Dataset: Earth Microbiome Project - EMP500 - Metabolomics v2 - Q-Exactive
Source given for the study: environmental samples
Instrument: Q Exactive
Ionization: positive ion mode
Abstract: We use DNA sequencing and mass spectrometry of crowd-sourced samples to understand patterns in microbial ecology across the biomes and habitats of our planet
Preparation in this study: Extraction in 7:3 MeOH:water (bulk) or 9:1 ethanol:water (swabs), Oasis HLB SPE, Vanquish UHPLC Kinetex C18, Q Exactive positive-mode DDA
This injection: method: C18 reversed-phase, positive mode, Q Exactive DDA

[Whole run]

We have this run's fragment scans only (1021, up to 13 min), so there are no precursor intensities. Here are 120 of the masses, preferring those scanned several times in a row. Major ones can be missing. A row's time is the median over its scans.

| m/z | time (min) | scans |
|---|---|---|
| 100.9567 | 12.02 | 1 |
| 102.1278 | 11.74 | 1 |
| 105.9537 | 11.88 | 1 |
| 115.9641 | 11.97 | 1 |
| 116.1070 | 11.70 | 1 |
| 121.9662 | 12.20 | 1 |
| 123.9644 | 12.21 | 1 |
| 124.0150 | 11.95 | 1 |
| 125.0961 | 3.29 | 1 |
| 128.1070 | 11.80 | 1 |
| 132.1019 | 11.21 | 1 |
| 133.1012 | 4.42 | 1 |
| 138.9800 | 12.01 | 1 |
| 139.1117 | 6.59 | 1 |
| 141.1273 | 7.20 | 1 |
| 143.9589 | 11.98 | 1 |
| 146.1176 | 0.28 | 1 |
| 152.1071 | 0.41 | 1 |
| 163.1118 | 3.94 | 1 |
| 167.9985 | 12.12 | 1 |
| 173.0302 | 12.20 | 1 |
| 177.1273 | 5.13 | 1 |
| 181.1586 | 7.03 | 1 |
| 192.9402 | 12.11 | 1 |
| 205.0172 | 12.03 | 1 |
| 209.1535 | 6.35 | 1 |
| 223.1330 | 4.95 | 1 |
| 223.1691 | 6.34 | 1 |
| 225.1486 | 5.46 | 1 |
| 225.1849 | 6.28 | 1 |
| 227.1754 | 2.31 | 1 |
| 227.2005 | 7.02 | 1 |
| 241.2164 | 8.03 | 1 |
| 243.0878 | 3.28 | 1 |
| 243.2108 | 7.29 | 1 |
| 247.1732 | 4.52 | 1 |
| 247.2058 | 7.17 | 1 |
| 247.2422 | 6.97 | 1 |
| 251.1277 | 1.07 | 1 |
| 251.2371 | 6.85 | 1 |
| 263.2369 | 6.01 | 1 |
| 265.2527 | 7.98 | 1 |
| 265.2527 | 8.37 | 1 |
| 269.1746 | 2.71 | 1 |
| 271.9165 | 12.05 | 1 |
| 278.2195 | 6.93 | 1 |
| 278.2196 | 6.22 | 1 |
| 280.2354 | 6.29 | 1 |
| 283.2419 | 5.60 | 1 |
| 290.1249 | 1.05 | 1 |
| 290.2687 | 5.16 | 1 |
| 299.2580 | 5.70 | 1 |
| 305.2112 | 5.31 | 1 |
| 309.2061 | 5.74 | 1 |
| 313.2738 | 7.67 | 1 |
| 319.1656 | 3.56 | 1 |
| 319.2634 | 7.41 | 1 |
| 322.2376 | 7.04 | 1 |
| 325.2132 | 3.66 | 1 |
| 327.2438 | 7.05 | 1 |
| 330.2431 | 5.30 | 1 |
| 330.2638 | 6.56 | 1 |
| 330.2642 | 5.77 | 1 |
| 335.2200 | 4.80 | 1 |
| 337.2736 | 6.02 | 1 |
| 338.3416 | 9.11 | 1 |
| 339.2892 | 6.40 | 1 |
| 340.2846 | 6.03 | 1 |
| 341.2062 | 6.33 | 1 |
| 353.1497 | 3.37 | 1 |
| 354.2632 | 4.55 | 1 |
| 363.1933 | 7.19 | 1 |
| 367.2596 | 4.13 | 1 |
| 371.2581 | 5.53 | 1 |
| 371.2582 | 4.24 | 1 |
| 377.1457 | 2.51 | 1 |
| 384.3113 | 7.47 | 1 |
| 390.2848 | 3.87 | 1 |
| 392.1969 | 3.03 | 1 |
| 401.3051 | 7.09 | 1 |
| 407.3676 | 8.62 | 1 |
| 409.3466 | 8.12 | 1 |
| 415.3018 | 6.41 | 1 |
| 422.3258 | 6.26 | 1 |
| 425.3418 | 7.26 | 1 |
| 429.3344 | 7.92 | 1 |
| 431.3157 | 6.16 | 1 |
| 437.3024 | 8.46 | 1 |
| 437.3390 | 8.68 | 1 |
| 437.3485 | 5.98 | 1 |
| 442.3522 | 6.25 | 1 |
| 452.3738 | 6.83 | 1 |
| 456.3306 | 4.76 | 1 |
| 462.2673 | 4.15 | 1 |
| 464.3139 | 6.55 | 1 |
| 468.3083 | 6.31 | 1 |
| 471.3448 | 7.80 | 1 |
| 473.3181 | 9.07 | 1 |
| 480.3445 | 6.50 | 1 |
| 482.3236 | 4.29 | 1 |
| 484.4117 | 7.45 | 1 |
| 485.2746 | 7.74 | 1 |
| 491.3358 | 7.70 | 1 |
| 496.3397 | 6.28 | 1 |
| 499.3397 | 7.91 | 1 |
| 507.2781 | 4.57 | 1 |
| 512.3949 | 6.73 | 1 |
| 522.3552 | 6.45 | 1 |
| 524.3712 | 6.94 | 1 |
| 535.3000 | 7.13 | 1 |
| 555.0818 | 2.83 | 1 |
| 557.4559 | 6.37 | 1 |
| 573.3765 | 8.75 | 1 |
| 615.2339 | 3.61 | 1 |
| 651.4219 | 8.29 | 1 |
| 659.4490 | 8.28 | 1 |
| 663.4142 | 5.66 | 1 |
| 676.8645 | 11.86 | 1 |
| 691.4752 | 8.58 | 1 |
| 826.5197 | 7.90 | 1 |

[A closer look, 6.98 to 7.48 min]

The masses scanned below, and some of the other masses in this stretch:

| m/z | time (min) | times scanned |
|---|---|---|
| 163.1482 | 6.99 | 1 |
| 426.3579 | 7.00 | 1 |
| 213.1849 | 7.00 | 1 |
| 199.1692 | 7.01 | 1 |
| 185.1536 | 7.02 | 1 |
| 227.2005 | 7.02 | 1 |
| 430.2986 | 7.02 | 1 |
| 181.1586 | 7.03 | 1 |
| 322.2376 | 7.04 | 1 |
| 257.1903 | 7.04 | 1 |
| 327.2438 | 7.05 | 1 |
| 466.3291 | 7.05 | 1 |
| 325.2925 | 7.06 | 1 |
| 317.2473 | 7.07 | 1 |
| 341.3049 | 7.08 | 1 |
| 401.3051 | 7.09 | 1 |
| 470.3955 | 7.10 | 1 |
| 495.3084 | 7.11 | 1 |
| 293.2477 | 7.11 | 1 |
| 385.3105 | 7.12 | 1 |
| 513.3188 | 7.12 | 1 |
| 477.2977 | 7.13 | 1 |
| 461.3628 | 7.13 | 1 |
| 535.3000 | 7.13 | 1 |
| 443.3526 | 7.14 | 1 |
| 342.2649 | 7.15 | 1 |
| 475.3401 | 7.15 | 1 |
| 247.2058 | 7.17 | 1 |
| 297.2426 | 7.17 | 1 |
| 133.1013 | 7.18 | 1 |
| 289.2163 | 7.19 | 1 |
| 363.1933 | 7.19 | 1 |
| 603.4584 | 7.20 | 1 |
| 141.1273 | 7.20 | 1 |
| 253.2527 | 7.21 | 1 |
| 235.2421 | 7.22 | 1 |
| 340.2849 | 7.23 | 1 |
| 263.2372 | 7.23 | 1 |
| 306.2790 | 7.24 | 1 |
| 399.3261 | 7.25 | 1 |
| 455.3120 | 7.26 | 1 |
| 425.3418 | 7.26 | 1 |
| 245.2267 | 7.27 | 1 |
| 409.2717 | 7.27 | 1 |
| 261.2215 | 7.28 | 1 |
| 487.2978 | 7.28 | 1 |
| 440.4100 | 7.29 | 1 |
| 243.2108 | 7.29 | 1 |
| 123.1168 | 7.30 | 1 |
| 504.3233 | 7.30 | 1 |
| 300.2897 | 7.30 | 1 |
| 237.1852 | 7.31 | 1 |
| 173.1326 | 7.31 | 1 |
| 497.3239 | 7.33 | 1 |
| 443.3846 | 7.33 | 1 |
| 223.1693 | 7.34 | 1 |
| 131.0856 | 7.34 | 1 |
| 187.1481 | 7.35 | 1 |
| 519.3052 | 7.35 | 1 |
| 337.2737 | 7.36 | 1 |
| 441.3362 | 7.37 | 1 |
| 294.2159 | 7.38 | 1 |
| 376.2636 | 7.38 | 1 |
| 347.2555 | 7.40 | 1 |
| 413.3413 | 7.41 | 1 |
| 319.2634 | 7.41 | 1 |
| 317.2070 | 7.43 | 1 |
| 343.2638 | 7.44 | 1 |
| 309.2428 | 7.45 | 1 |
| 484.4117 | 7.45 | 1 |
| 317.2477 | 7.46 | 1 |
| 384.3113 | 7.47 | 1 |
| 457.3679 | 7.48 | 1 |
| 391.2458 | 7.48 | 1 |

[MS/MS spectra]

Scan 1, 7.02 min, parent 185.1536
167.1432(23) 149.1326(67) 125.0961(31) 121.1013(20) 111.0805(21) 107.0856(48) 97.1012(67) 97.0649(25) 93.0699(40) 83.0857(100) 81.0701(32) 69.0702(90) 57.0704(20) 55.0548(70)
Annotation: Likely delta-Undecalactone, CCCCCCC1CCCC(=O)O1 or a close isomer (C11H20O2, [M+H]+).
Peaks: 167.1432 C11H19O+ (loss of H2O) | 149.1326 C11H17+ (loss of 2 H2O) | 125.0961 C8H13O+ (loss of C3H8O) | 111.0805 C7H11O+ (loss of C4H10O) | 107.0856 C8H11+ | 97.1012 C7H13+ (loss of C4H8O2) | 97.0649 C6H9O+ (loss of C5H12O) | 93.0699 C7H9+ | 83.0857 C6H11+ | 81.0701 C6H9+ | 69.0702 C5H9+ | 57.0704 C4H9+ | 55.0548 C4H7+
Structure candidates, most likely first: delta-Undecalactone, CCCCCCC1CCCC(=O)O1 as [M+H]+ 24% | 11-hydroxyundecanoic acid, O=C(O)CCCCCCCCCCO as [M+H-H2O]+ 6% | CCCCCCC1(C)CCC(=O)O1 as [M+H]+ 4% | not listed 66%

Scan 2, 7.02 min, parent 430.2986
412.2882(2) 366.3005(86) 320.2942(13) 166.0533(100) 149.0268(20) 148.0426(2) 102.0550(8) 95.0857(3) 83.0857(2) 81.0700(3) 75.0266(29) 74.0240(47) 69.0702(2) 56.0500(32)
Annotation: Likely formula C23H43NO4S ([M+H]+, ion C23H44NO4S+). Likely class: Carboxylic acids and derivatives.
Peaks: 366.3005 C22H40NO3+ (loss of CH4OS) | 320.2942 C21H38NO+ | 166.0533 C5H12NO3S+ | 149.0268 C5H9O3S+ | 102.0550 C4H8NO2+ | 75.0266 C3H7S+ | 74.0240 C2H4NO2+ | 56.0500 C3H6N+

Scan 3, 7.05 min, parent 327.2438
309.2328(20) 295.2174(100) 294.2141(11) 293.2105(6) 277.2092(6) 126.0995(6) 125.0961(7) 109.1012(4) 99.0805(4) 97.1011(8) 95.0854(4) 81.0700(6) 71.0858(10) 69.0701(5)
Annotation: Tentative formulas, best first: C21H31N2O+, score 0.79. Top candidate: [M+H]+ of C21H30N2O. Assuming C21H31N2O+: fragment formulas: 309.2328 C21H29N2+, 295.2174 C20H27N2+, 125.0961 C8H13O+, 109.1012 C8H13+, 99.0805 C6H11O+, 97.1011 C7H13+, 95.0854 C7H11+, 81.0700 C6H9+, 71.0858 C5H11+, 69.0701 C5H9+. Losses from the precursor: H2O to 309.2328, CH4O to 295.2174.

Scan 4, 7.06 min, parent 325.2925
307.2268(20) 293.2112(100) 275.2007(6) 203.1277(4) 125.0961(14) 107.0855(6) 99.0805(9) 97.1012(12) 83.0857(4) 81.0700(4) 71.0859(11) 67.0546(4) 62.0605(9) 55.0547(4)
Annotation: Fragments with one fitting formula: 125.0961 C8H13O+, 107.0855 C8H11+, 99.0805 C6H11O+, 97.1012 C7H13+, 71.0859 C5H11+, 62.0605 C2H8NO+.

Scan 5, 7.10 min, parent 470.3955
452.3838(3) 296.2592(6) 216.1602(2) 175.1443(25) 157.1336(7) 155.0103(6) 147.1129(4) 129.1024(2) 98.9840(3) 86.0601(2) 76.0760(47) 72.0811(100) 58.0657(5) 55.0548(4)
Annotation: Best ion formula, uncertain: C26H52N3O4+. Another ion of the same compound would help confirm this.
Peaks: 296.2592 C18H34NO2+ | 175.1443 C8H19N2O2+ | 157.1336 C8H17N2O+ | 147.1129 C6H15N2O2+ | 76.0760 C3H10NO+ | 72.0811 C4H10N+ | 58.0657 C3H8N+ | 55.0548 C4H7+

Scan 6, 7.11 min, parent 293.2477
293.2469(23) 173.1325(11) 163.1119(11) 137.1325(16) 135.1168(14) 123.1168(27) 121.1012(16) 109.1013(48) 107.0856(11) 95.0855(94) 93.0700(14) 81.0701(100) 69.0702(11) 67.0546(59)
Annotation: Tentatively the lipid FA 18:3 methyl ester (C19H32O2, [M+H]+).
Peaks: 293.2469 C19H33O2+ (precursor) | 163.1119 C11H15O+ | 137.1325 C10H17+ | 135.1168 C10H15+ | 123.1168 C9H15+ | 109.1013 C8H13+ | 107.0856 C8H11+ | 95.0855 C7H11+ | 93.0700 C7H9+ | 81.0701 C6H9+ | 69.0702 C5H9+ | 67.0546 C5H7+

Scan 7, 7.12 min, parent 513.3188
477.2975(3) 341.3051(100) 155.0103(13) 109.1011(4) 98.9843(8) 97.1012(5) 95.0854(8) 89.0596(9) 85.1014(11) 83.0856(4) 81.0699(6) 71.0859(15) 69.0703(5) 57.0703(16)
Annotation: Likely the lipid LPG 18:0 (C24H49O9P, [M+H]+).
Peaks: 341.3051 C21H41O3+ | 155.0103 C3H8O5P+ | 109.1011 C8H13+ | 98.9843 H4O4P+ | 97.1012 C7H13+ | 95.0854 C7H11+ | 89.0596 C4H9O2+ | 85.1014 C6H13+ | 83.0856 C6H11+ | 81.0699 C6H9+ | 71.0859 C5H11+ | 69.0703 C5H9+ | 57.0703 C4H9+

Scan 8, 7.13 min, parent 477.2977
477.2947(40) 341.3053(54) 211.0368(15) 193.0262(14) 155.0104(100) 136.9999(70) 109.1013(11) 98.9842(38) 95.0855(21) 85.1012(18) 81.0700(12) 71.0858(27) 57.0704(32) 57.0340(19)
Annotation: Elutes with scan 7, and the two masses fit one molecule, C24H49O9P, as [M+H]+ there and [M+H-2H2O]+ here. So this ion is probably C24H46O7P+.
Peaks: 477.2947 C24H46O7P+ (precursor) | 341.3053 C21H41O3+ | 211.0368 C6H12O6P+ | 193.0262 C6H10O5P+ | 155.0104 C3H8O5P+ | 136.9999 C3H6O4P+ | 109.1013 C8H13+ | 98.9842 H4O4P+ | 95.0855 C7H11+ | 85.1012 C6H13+ | 81.0700 C6H9+ | 71.0858 C5H11+ | 57.0704 C4H9+ | 57.0340 C3H5O+

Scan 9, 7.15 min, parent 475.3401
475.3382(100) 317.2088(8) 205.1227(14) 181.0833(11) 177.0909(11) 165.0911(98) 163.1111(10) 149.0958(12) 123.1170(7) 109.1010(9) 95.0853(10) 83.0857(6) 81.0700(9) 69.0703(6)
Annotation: Tentative formulas, best first: C27H48NaO5+, score 0.08. Fragments with one fitting formula: 165.0911 C10H13O2+, 149.0958 C10H13O+, 123.1170 C9H15+, 109.1010 C8H13+, 95.0853 C7H11+, 83.0857 C6H11+, 81.0700 C6H9+, 69.0703 C5H9+.

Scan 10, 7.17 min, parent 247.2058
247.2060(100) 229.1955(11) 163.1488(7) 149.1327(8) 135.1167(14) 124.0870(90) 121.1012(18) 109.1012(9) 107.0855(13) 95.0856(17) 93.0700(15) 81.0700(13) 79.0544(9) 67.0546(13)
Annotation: The ion is C17H27O+.
Peaks: 247.2060 C17H27O+ (precursor) | 229.1955 C17H25+ (loss of H2O) | 163.1488 C12H19+ (loss of C5H8O) | 149.1327 C11H17+ (loss of C6H10O) | 135.1167 C10H15+ | 109.1012 C8H13+ | 107.0855 C8H11+ | 95.0856 C7H11+ | 93.0700 C7H9+ | 81.0700 C6H9+ | 79.0544 C6H7+ | 67.0546 C5H7+

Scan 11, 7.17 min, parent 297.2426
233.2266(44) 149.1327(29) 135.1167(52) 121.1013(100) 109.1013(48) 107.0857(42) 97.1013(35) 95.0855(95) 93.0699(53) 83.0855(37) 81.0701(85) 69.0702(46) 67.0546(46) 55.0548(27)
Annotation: Tentatively the lipid FA 18:1;O2 (C18H34O4, [M+H-H2O]+).
Peaks: 233.2266 C17H29+ (loss of CH2O2 + H2O) | 149.1327 C11H17+ | 135.1167 C10H15+ | 109.1013 C8H13+ | 107.0857 C8H11+ | 97.1013 C7H13+ | 95.0855 C7H11+ | 93.0699 C7H9+ | 83.0855 C6H11+ | 81.0701 C6H9+ | 69.0702 C5H9+ | 67.0546 C5H7+ | 55.0548 C4H7+

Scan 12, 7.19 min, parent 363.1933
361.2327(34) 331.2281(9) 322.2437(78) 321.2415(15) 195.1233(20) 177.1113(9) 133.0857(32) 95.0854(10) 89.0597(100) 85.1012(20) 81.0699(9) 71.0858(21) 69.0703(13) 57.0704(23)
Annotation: Best ion formula, uncertain: C19H32KO4+. Another ion of the same compound would help confirm this.
Peaks: 95.0854 C7H11+ | 85.1012 C6H13+ | 81.0699 C6H9+ | 71.0858 C5H11+ | 69.0703 C5H9+ | 57.0704 C4H9+

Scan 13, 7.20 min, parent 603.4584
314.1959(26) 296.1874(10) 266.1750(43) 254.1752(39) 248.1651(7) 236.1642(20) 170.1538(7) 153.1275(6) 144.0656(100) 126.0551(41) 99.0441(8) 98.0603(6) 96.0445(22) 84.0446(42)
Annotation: Best ion formula, uncertain: C32H63N2O8+.
Peaks: 314.1959 C16H28NO5+ | 296.1874 C19H24N2O+• | 266.1750 C15H24NO3+ | 254.1752 C14H24NO3+ | 248.1651 C15H22NO2+ | 236.1642 C14H22NO2+ | 170.1538 C10H20NO+ | 153.1275 C10H17O+ | 144.0656 C6H10NO3+ | 126.0551 C6H8NO2+ | 99.0441 C5H7O2+ | 98.0603 C5H8NO+ | 96.0445 C5H6NO+ | 84.0446 C4H6NO+

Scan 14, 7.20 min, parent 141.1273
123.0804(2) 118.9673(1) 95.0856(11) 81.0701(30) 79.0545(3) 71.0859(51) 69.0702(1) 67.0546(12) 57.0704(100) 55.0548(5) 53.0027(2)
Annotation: The ion is C9H17O+.
Peaks: 95.0856 C7H11+ (loss of C2H6O) | 81.0701 C6H9+ (loss of C3H8O) | 71.0859 C5H11+ (loss of C4H6O) | 67.0546 C5H7+ (loss of C4H10O) | 57.0704 C4H9+ (loss of C5H8O) | 55.0548 C4H7+ (loss of C5H10O)

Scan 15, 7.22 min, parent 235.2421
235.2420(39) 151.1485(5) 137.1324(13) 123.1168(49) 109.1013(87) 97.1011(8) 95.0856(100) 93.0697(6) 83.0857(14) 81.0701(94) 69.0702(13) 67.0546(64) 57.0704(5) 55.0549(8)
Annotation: The ion is C17H31+.
Peaks: 235.2420 C17H31+ (precursor) | 151.1485 C11H19+ (loss of C6H12) | 137.1324 C10H17+ (loss of C7H14) | 123.1168 C9H15+ | 109.1013 C8H13+ | 97.1011 C7H13+ | 95.0856 C7H11+ | 93.0697 C7H9+ | 83.0857 C6H11+ | 81.0701 C6H9+ | 69.0702 C5H9+ | 67.0546 C5H7+ | 57.0704 C4H9+ | 55.0549 C4H7+
Structure candidates, most likely first: heptadeca-8,10-dien-7-ol, CCCCCCC=CC=CC(O)CCCCCC as [M+H-H2O]+ 10% | heptadeca-9,11-dien-8-ol, CCCCCC=CC=CC(O)CCCCCCC as [M+H-H2O]+ 10% | heptadeca-7,9-dien-6-ol, CCCCCCCC=CC=CC(O)CCCCC as [M+H-H2O]+ 10% | 3Z,6Z,9Z-Heptadecatriene, CCC=CCC=CCC=CCCCCCCC as [M+H]+ 8% | not listed 62%

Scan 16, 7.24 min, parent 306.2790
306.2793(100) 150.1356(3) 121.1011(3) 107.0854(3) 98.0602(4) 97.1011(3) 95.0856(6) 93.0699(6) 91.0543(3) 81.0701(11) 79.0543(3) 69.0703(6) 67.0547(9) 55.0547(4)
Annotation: Likely the lipid FA 20:3 amide (C20H35NO, [M+H]+).
Peaks: 306.2793 C20H36NO+ (precursor) | 107.0854 C8H11+ | 98.0602 C5H8NO+ | 97.1011 C7H13+ | 95.0856 C7H11+ | 93.0699 C7H9+ | 91.0543 C7H7+ | 81.0701 C6H9+ | 79.0543 C6H7+ | 69.0703 C5H9+ | 67.0547 C5H7+ | 55.0547 C4H7+

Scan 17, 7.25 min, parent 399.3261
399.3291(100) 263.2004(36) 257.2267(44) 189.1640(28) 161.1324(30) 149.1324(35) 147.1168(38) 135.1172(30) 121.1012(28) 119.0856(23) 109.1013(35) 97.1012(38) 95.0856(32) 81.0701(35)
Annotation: Fragments with one fitting formula: 161.1324 C12H17+, 149.1324 C11H17+, 147.1168 C11H15+, 135.1172 C10H15+, 119.0856 C9H11+, 109.1013 C8H13+, 97.1012 C7H13+, 95.0856 C7H11+, 81.0701 C6H9+.

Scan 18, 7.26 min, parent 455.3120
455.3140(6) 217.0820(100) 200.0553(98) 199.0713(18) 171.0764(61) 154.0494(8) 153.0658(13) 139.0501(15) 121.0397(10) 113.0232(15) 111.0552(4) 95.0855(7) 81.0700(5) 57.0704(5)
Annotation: Best ion formula, uncertain: C24H43N2O6+.
Peaks: 455.3140 C24H43N2O6+ (precursor) | 217.0820 C8H13N2O5+ | 200.0553 C8H10NO5+ | 199.0713 C8H11N2O4+ | 171.0764 C7H11N2O3+ | 154.0494 C7H8NO3+ | 153.0658 C7H9N2O2+ | 139.0501 C6H7N2O2+ | 121.0397 C6H5N2O+ | 113.0232 C5H5O3+ | 111.0552 C5H7N2O+ | 95.0855 C7H11+ | 81.0700 C6H9+ | 57.0704 C4H9+

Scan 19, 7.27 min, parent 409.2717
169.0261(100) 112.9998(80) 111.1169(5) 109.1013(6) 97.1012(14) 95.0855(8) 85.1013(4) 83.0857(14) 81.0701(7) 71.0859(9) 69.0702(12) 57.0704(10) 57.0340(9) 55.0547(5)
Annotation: Likely formula C20H41O6P ([M+H]+, ion C20H42O6P+).
Peaks: 169.0261 C4H10O5P+ | 112.9998 CH6O4P+ | 111.1169 C8H15+ | 109.1013 C8H13+ | 97.1012 C7H13+ | 95.0855 C7H11+ | 83.0857 C6H11+ | 81.0701 C6H9+ | 71.0859 C5H11+ | 69.0702 C5H9+ | 57.0704 C4H9+ | 57.0340 C3H5O+ | 55.0547 C4H7+
Structure candidates for C20H41O6P [M+H]+, most likely first: CCCCCCCCCCCCCCCC1OCC(COP(=O)(O)OC)O1 (in silico) 19% | not listed 81%

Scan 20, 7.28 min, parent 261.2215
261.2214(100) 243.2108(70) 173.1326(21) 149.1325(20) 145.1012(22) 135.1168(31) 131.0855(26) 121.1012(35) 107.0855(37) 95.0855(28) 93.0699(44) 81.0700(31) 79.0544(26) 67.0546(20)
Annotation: Tentatively the lipid FA 18:3 (C18H30O2, [M+H-H2O]+).
Peaks: 261.2214 C18H29O+ (precursor) | 243.2108 C18H27+ (loss of H2O) | 173.1326 C13H17+ (loss of C5H12O) | 149.1325 C11H17+ | 145.1012 C11H13+ | 135.1168 C10H15+ | 131.0855 C10H11+ | 107.0855 C8H11+ | 95.0855 C7H11+ | 93.0699 C7H9+ | 81.0700 C6H9+ | 79.0544 C6H7+ | 67.0546 C5H7+

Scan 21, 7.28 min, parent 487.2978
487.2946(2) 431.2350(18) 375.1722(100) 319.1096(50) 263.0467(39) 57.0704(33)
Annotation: [M+H]+ of C29H43O4P; best candidate, uncertain: CC(C)(C)c1cc2c(c(C(C)(C)C)c1)OP(=O)(O)Oc1c(cc(C(C)(C)C)cc1C(C)(C)C)C2.
Peaks: 487.2946 C29H44O4P+ (precursor) | 431.2350 C25H36O4P+ (loss of C4H8) | 375.1722 C21H28O4P+ | 319.1096 C17H20O4P+ | 263.0467 C13H12O4P+ | 57.0704 C4H9+
Structure candidates for C29H43O4P [M+H]+, most likely first: CC(C)(C)c1cc2c(c(C(C)(C)C)c1)OP(=O)(O)Oc1c(cc(C(C)(C)C)cc1C(C)(C)C)C2 54% | CC(C)(C)c1ccc2c(C(C)(C)C)c1Cc1c(C(C)(C)C)ccc(c1C(C)(C)C)OP(=O)(O)O2 4% | COP1(=O)Oc2c(cc(C(C)(C)C)cc2C(C)(C)C)-c2cc(C(C)(C)C)cc(C(C)(C)C)c2O1 4% | CC(C)(C)c1cc2c(c(C(C)(C)C)c1)Cc1c(cc(C(C)(C)C)cc1C(C)(C)C)OP(=O)(O)O2 4% | not listed 34%

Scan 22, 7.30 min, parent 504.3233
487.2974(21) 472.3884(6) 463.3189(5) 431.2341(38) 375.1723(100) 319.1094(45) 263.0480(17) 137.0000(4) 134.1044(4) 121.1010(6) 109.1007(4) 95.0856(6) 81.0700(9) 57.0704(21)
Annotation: Comes out with scan 21, and together they fit one molecule, C29H43O4P, as [M+H]+ there and [M+NH4]+ here. [M+NH4]+ of C29H43O4P; best candidate, uncertain: CC(C)(C)c1cc2c(c(C(C)(C)C)c1)OP(=O)(O)Oc1c(cc(C(C)(C)C)cc1C(C)(C)C)C2.
Peaks: 487.2974 C29H44O4P+ (loss of NH3) | 431.2341 C25H36O4P+ (loss of C4H11N) | 375.1723 C21H28O4P+ | 319.1094 C17H20O4P+ | 137.0000 C3H6O4P+ | 109.1007 C8H13+ | 95.0856 C7H11+ | 81.0700 C6H9+ | 57.0704 C4H9+
Structure candidates for C29H43O4P [M+NH4]+, most likely first: CC(C)(C)c1cc2c(c(C(C)(C)C)c1)OP(=O)(O)Oc1c(cc(C(C)(C)C)cc1C(C)(C)C)C2 61% | not listed 39%

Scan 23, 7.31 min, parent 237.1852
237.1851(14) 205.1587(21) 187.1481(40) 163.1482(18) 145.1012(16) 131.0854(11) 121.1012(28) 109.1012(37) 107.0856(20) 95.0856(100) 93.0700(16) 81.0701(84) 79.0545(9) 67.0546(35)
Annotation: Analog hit: FA 18:3 methyl ester | [M+H]+ | delta -56.0626 | -C4H8. (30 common, 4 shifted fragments) Likely C15H24O2, observed as [M+H]+. Probably C4H8 fewer (shorter chain); the site is not known. The scaffold is a hypothesis.
Peaks: 237.1851 C15H25O2+ (precursor) | 205.1587 C14H21O+ (loss of CH4O) | 187.1481 C14H19+ | 163.1482 C12H19+ (loss of C3H6O2) | 109.1012 C8H13+ | 107.0856 C8H11+ | 95.0856 C7H11+ | 93.0700 C7H9+ | 81.0701 C6H9+ | 79.0545 C6H7+ | 67.0546 C5H7+

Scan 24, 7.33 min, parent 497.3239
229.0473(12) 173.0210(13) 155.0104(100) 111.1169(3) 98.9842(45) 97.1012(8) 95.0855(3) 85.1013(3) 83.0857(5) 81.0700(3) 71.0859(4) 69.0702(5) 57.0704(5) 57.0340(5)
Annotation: Lipid LPG O-18:1 (C24H49O8P, [M+H]+); chains and positions are not fixed.
Peaks: 229.0473 C6H14O7P+ | 173.0210 C3H10O6P+ | 155.0104 C3H8O5P+ | 98.9842 H4O4P+ | 97.1012 C7H13+ | 83.0857 C6H11+ | 71.0859 C5H11+ | 69.0702 C5H9+ | 57.0704 C4H9+ | 57.0340 C3H5O+

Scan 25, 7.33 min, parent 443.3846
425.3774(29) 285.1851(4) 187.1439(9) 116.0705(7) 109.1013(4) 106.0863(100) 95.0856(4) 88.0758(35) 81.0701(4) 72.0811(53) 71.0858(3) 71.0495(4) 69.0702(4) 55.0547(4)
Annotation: C25H51N2O4+ fits the precursor's mass; [M+H]+ of C25H50N2O4. Structure not assigned.
Peaks: 187.1439 C9H19N2O2+ | 116.0705 C5H10NO2+ | 109.1013 C8H13+ | 106.0863 C4H12NO2+ | 95.0856 C7H11+ | 88.0758 C4H10NO+ | 81.0701 C6H9+ | 72.0811 C4H10N+

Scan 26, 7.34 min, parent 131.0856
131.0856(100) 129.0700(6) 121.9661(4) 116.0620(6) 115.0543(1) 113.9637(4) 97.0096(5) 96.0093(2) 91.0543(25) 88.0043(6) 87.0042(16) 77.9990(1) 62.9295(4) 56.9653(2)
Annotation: The ion is C10H11+.

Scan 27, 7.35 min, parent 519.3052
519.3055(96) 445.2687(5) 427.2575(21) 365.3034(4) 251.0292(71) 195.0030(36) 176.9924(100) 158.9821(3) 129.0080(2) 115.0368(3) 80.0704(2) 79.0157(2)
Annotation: Comes out with scan 24, and the two masses fit one molecule, C24H49O8P, as [M+H]+ there and [M+Na]+ here. Tentatively the lipid LPG O-18:1 (C24H49O8P, [M+Na]+).
Peaks: 519.3055 C24H49NaO8P+ (precursor) | 445.2687 C21H43NaO6P+ (loss of C3H6O2) | 427.2575 C21H41NaO5P+ (loss of C3H8O3) | 251.0292 C6H13NaO7P+ | 195.0030 C3H9NaO6P+ | 176.9924 C3H7NaO5P+

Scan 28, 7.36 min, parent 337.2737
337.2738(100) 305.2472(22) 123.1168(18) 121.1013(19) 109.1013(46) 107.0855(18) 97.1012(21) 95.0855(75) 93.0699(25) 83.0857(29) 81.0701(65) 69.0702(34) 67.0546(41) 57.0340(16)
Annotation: Tentatively the lipid MG 18:2 (C21H38O4, [M+H-H2O]+).
Peaks: 337.2738 C21H37O3+ (precursor) | 305.2472 C20H33O2+ (loss of CH4O) | 123.1168 C9H15+ | 109.1013 C8H13+ | 107.0855 C8H11+ | 97.1012 C7H13+ | 95.0855 C7H11+ | 93.0699 C7H9+ | 83.0857 C6H11+ | 81.0701 C6H9+ | 69.0702 C5H9+ | 67.0546 C5H7+ | 57.0340 C3H5O+

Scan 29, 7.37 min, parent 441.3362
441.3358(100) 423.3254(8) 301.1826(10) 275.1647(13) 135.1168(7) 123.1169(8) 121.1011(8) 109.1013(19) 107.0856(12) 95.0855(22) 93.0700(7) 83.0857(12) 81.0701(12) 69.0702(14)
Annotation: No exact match. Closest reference: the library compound, C=C(C)C1CCC2(COC(C)=O)CCC3(C)C(CCC4C5(C)CCC(=O)C(C)(C)C5CCC43C)C12 ([M+H]+ 483.3833), shifted by -42.0470 (-C3H6). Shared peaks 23, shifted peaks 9. So [M+H]+ of C29H44O3. The scaffold is a hypothesis.
Peaks: 441.3358 C29H45O3+ (precursor) | 423.3254 C29H43O2+ (loss of H2O) | 135.1168 C10H15+ | 123.1169 C9H15+ | 109.1013 C8H13+ | 107.0856 C8H11+ | 95.0855 C7H11+ | 93.0700 C7H9+ | 83.0857 C6H11+ | 81.0701 C6H9+ | 69.0702 C5H9+

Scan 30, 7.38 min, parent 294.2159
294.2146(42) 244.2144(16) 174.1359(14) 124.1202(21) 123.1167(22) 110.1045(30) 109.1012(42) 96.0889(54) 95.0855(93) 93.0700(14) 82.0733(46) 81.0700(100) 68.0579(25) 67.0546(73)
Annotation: Fragments with one fitting formula: 123.1167 C9H15+, 109.1012 C8H13+, 95.0855 C7H11+, 93.0700 C7H9+, 81.0700 C6H9+, 67.0546 C5H7+.

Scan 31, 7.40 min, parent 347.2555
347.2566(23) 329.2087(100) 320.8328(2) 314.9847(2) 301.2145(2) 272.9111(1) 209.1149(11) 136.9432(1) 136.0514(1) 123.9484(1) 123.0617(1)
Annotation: The ion is C20H36NaO3+. Another ion of the same compound would help confirm this.

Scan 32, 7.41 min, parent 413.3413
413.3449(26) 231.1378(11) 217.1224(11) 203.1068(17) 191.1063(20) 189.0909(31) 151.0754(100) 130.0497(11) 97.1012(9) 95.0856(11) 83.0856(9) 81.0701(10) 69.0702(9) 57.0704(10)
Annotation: Best ion formula, uncertain: C28H45O2+. Likely class: Prenol lipids.
Peaks: 413.3449 C28H45O2+ (precursor) | 231.1378 C15H19O2+ | 217.1224 C14H17O2+ | 203.1068 C13H15O2+ | 191.1063 C12H15O2+ | 189.0909 C12H13O2+ | 151.0754 C9H11O2+ | 97.1012 C7H13+ | 95.0856 C7H11+ | 83.0856 C6H11+ | 81.0701 C6H9+ | 69.0702 C5H9+ | 57.0704 C4H9+

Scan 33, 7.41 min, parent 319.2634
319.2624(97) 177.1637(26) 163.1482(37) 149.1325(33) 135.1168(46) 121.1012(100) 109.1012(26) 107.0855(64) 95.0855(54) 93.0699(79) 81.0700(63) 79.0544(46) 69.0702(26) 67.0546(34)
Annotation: Comes out with scan 28, and the two masses fit one molecule, C21H38O4, as [M+H-H2O]+ there and [M+H-2H2O]+ here. Without that clue: Tentatively the lipid FA 20:3;O methyl ester (C21H36O3, [M+H-H2O]+).
Peaks: 319.2624 C21H35O2+ (precursor) | 177.1637 C13H21+ | 163.1482 C12H19+ | 149.1325 C11H17+ | 135.1168 C10H15+ | 109.1012 C8H13+ | 107.0855 C8H11+ | 95.0855 C7H11+ | 93.0699 C7H9+ | 81.0700 C6H9+ | 79.0544 C6H7+ | 69.0702 C5H9+ | 67.0546 C5H7+

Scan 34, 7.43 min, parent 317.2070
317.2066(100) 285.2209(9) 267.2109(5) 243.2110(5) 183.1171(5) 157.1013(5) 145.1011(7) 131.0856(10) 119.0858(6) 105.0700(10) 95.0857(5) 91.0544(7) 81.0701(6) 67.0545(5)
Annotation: Best ion formula, uncertain: C15H29N2O5+. The call may need more than this one scan.
Peaks: 317.2066 C15H29N2O5+ (precursor) | 183.1171 C14H15+ | 157.1013 C12H13+ | 145.1011 C11H13+ | 131.0856 C10H11+ | 119.0858 C9H11+ | 105.0700 C8H9+ | 95.0857 C7H11+ | 91.0544 C7H7+ | 81.0701 C6H9+ | 67.0545 C5H7+
Structure candidates for C15H28N2O5 [M+H]+, most likely first: 9-[[(5S)-5-amino-5-carboxypentyl]amino]-9-oxononanoic acid, NC(CCCCNC(=O)CCCCCCCC(=O)O)C(=O)O 14% | 9-[[(1S)-5-amino-1-carboxypentyl]amino]-9-oxononanoic acid, NCCCCC(NC(=O)CCCCCCCC(=O)O)C(=O)O (in silico) 4% | not listed 82%

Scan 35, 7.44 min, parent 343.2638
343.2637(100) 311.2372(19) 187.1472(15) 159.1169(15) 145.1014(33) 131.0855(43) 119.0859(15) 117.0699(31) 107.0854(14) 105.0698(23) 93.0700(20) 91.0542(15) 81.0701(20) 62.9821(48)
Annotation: The ion is C23H35O2+.
Peaks: 343.2637 C23H35O2+ (precursor) | 311.2372 C22H31O+ (loss of CH4O) | 187.1472 C14H19+ | 159.1169 C12H15+ | 145.1014 C11H13+ | 131.0855 C10H11+ | 119.0859 C9H11+ | 117.0699 C9H9+ | 107.0854 C8H11+ | 105.0698 C8H9+ | 93.0700 C7H9+ | 91.0542 C7H7+ | 81.0701 C6H9+

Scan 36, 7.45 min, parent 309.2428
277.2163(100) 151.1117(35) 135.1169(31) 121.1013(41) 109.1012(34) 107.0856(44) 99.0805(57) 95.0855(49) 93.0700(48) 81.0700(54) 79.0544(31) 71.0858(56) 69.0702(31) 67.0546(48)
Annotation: Tentatively the lipid FA 18:3;O methyl ester (C19H32O3, [M+H]+).
Peaks: 277.2163 C18H29O2+ (loss of CH4O) | 151.1117 C10H15O+ | 135.1169 C10H15+ | 109.1012 C8H13+ | 107.0856 C8H11+ | 99.0805 C6H11O+ | 95.0855 C7H11+ | 93.0700 C7H9+ | 81.0700 C6H9+ | 79.0544 C6H7+ | 71.0858 C5H11+ | 69.0702 C5H9+ | 67.0546 C5H7+

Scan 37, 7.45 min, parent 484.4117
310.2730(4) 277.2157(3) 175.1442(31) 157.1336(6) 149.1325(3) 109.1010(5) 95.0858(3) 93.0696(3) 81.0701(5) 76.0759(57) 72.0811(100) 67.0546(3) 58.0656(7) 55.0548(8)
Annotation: Best ion formula, uncertain: C27H54N3O4+. A better scan would help confirm this.
Peaks: 175.1442 C8H19N2O2+ | 157.1336 C8H17N2O+ | 109.1010 C8H13+ | 81.0701 C6H9+ | 76.0759 C3H10NO+ | 72.0811 C4H10N+ | 58.0656 C3H8N+ | 55.0548 C4H7+

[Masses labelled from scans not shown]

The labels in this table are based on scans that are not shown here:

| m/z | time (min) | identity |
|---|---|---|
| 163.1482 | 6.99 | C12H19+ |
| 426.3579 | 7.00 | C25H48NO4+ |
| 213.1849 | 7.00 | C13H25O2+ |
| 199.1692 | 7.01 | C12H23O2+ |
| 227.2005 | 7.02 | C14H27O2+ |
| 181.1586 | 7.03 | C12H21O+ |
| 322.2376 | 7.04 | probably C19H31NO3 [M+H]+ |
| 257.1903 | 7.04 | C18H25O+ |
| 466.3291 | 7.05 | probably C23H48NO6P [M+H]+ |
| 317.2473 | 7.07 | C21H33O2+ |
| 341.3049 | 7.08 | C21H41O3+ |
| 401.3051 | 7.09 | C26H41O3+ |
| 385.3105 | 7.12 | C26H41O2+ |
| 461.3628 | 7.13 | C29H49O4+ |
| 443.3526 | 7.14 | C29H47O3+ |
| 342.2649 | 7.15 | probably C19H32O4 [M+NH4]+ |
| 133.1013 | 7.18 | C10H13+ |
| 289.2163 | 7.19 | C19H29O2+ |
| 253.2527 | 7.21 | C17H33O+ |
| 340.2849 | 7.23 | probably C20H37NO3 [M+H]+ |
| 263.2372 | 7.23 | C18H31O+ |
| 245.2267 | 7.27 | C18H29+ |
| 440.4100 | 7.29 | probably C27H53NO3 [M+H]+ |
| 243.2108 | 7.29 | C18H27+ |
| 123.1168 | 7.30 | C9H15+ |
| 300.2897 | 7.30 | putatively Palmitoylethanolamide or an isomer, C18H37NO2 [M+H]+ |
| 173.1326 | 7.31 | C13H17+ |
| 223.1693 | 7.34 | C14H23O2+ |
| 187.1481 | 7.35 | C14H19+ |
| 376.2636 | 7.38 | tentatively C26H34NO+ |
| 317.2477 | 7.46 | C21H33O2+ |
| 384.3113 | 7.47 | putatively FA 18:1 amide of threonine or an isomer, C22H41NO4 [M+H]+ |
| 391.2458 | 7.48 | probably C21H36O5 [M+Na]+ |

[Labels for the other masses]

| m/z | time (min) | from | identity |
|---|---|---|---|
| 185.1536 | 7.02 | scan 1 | likely delta-Undecalactone or an isomer, C11H20O2 [M+H]+ |
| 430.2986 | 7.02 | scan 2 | probably C23H43NO4S [M+H]+ |
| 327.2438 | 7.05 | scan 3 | unassigned |
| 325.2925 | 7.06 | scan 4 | unassigned |
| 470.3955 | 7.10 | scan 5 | tentatively C26H52N3O4+ |
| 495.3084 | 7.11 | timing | probably [M+H-H2O]+ of the molecule that gives 513.3188 (likely LPG 18:0) |
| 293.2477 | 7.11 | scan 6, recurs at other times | tentatively FA 18:3 methyl ester, C19H32O2 [M+H]+ (perhaps background, or a peak's tail) |
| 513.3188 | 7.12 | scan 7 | likely LPG 18:0, C24H49O9P [M+H]+ |
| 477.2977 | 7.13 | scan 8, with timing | probably [M+H-2H2O]+ of the molecule that gives 513.3188 (likely LPG 18:0) |
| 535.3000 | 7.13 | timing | probably [M+Na]+ of the molecule that gives 513.3188 (likely LPG 18:0) |
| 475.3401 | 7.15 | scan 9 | unassigned |
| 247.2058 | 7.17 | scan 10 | C17H27O+ |
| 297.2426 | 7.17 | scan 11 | tentatively FA 18:1;O2, C18H34O4 [M+H-H2O]+ |
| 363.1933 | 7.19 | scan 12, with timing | probably [M+K]+ of the molecule that gives 342.2649 (C19H32O4) |
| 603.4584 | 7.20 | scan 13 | tentatively C32H63N2O8+ |
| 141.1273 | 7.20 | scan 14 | C9H17O+ |
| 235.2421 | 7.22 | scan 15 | C17H31+ |
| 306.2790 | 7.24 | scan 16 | likely FA 20:3 amide, C20H35NO [M+H]+ |
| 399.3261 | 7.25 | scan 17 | unassigned |
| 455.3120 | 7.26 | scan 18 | tentatively C24H43N2O6+ |
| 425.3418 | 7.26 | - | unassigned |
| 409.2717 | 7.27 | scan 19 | probably C20H41O6P [M+H]+ |
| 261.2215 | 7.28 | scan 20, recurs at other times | tentatively FA 18:3, C18H30O2 [M+H-H2O]+ (perhaps background, or a peak's tail) |
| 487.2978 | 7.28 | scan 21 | tentatively CC(C)(C)c1cc2c(c(C(C)(C)C)c1)OP(=O)(O)Oc1c(cc(C(C)(C)C)cc1C(C)(C)C)C2, C29H43O4P [M+H]+, usually a lab contaminant |
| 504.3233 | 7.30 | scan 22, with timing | probably [M+NH4]+ of the molecule that gives 487.2978 (C29H43O4P), usually a lab contaminant |
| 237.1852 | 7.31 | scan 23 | probably C15H24O2 [M+H]+ |
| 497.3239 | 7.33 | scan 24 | LPG O-18:1, C24H49O8P [M+H]+ |
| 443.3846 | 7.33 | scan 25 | probably C25H50N2O4 [M+H]+ |
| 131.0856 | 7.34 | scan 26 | probably C10H11+ |
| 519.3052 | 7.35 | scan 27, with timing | probably [M+Na]+ of the molecule that gives 497.3239 (LPG O-18:1) |
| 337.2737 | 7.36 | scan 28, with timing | tentatively MG 18:2, C21H38O4 [M+H-H2O]+, though it may just be [M+H]+ of the molecule that gives 319.2634 (tentatively FA 20:3;O methyl ester) |
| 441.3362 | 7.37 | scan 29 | probably C29H44O3 [M+H]+ |
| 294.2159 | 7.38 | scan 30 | unassigned |
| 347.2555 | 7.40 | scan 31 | probably C20H36NaO3+ |
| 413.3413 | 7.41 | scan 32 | tentatively C28H45O2+ |
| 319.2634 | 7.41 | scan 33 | tentatively FA 20:3;O methyl ester, C21H36O3 [M+H-H2O]+ |
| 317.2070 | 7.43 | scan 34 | tentatively C15H29N2O5+ |
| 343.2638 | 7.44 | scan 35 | C23H35O2+ |
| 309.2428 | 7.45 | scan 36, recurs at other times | tentatively FA 18:3;O methyl ester, C19H32O3 [M+H]+ (perhaps background, or a peak's tail) |
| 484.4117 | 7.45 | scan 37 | tentatively C27H54N3O4+ |
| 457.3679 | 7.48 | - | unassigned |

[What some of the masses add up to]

- At 7.12 min, 4 masses probably come from one molecule, likely LPG 18:0 (C24H49O9P): 513.3188 [M+H]+, 535.3000 [M+Na]+, 495.3084 [M+H-H2O]+ and 477.2977 [M+H-2H2O]+.
- At 7.15 min, 2 masses probably come from one molecule, C19H32O4: 342.2649 [M+NH4]+ and 363.1933 [M+K]+.
- At 7.28 min, 2 masses probably come from one molecule, tentatively CC(C)(C)c1cc2c(c(C(C)(C)C)c1)OP(=O)(O)Oc1c(cc(C(C)(C)C)cc1C(C)(C)C)C2 (C29H43O4P), usually a lab contaminant: 487.2978 [M+H]+ and 504.3233 [M+NH4]+.
- At 7.33 min, 2 masses probably come from one molecule, LPG O-18:1 (C24H49O8P): 497.3239 [M+H]+ and 519.3052 [M+Na]+.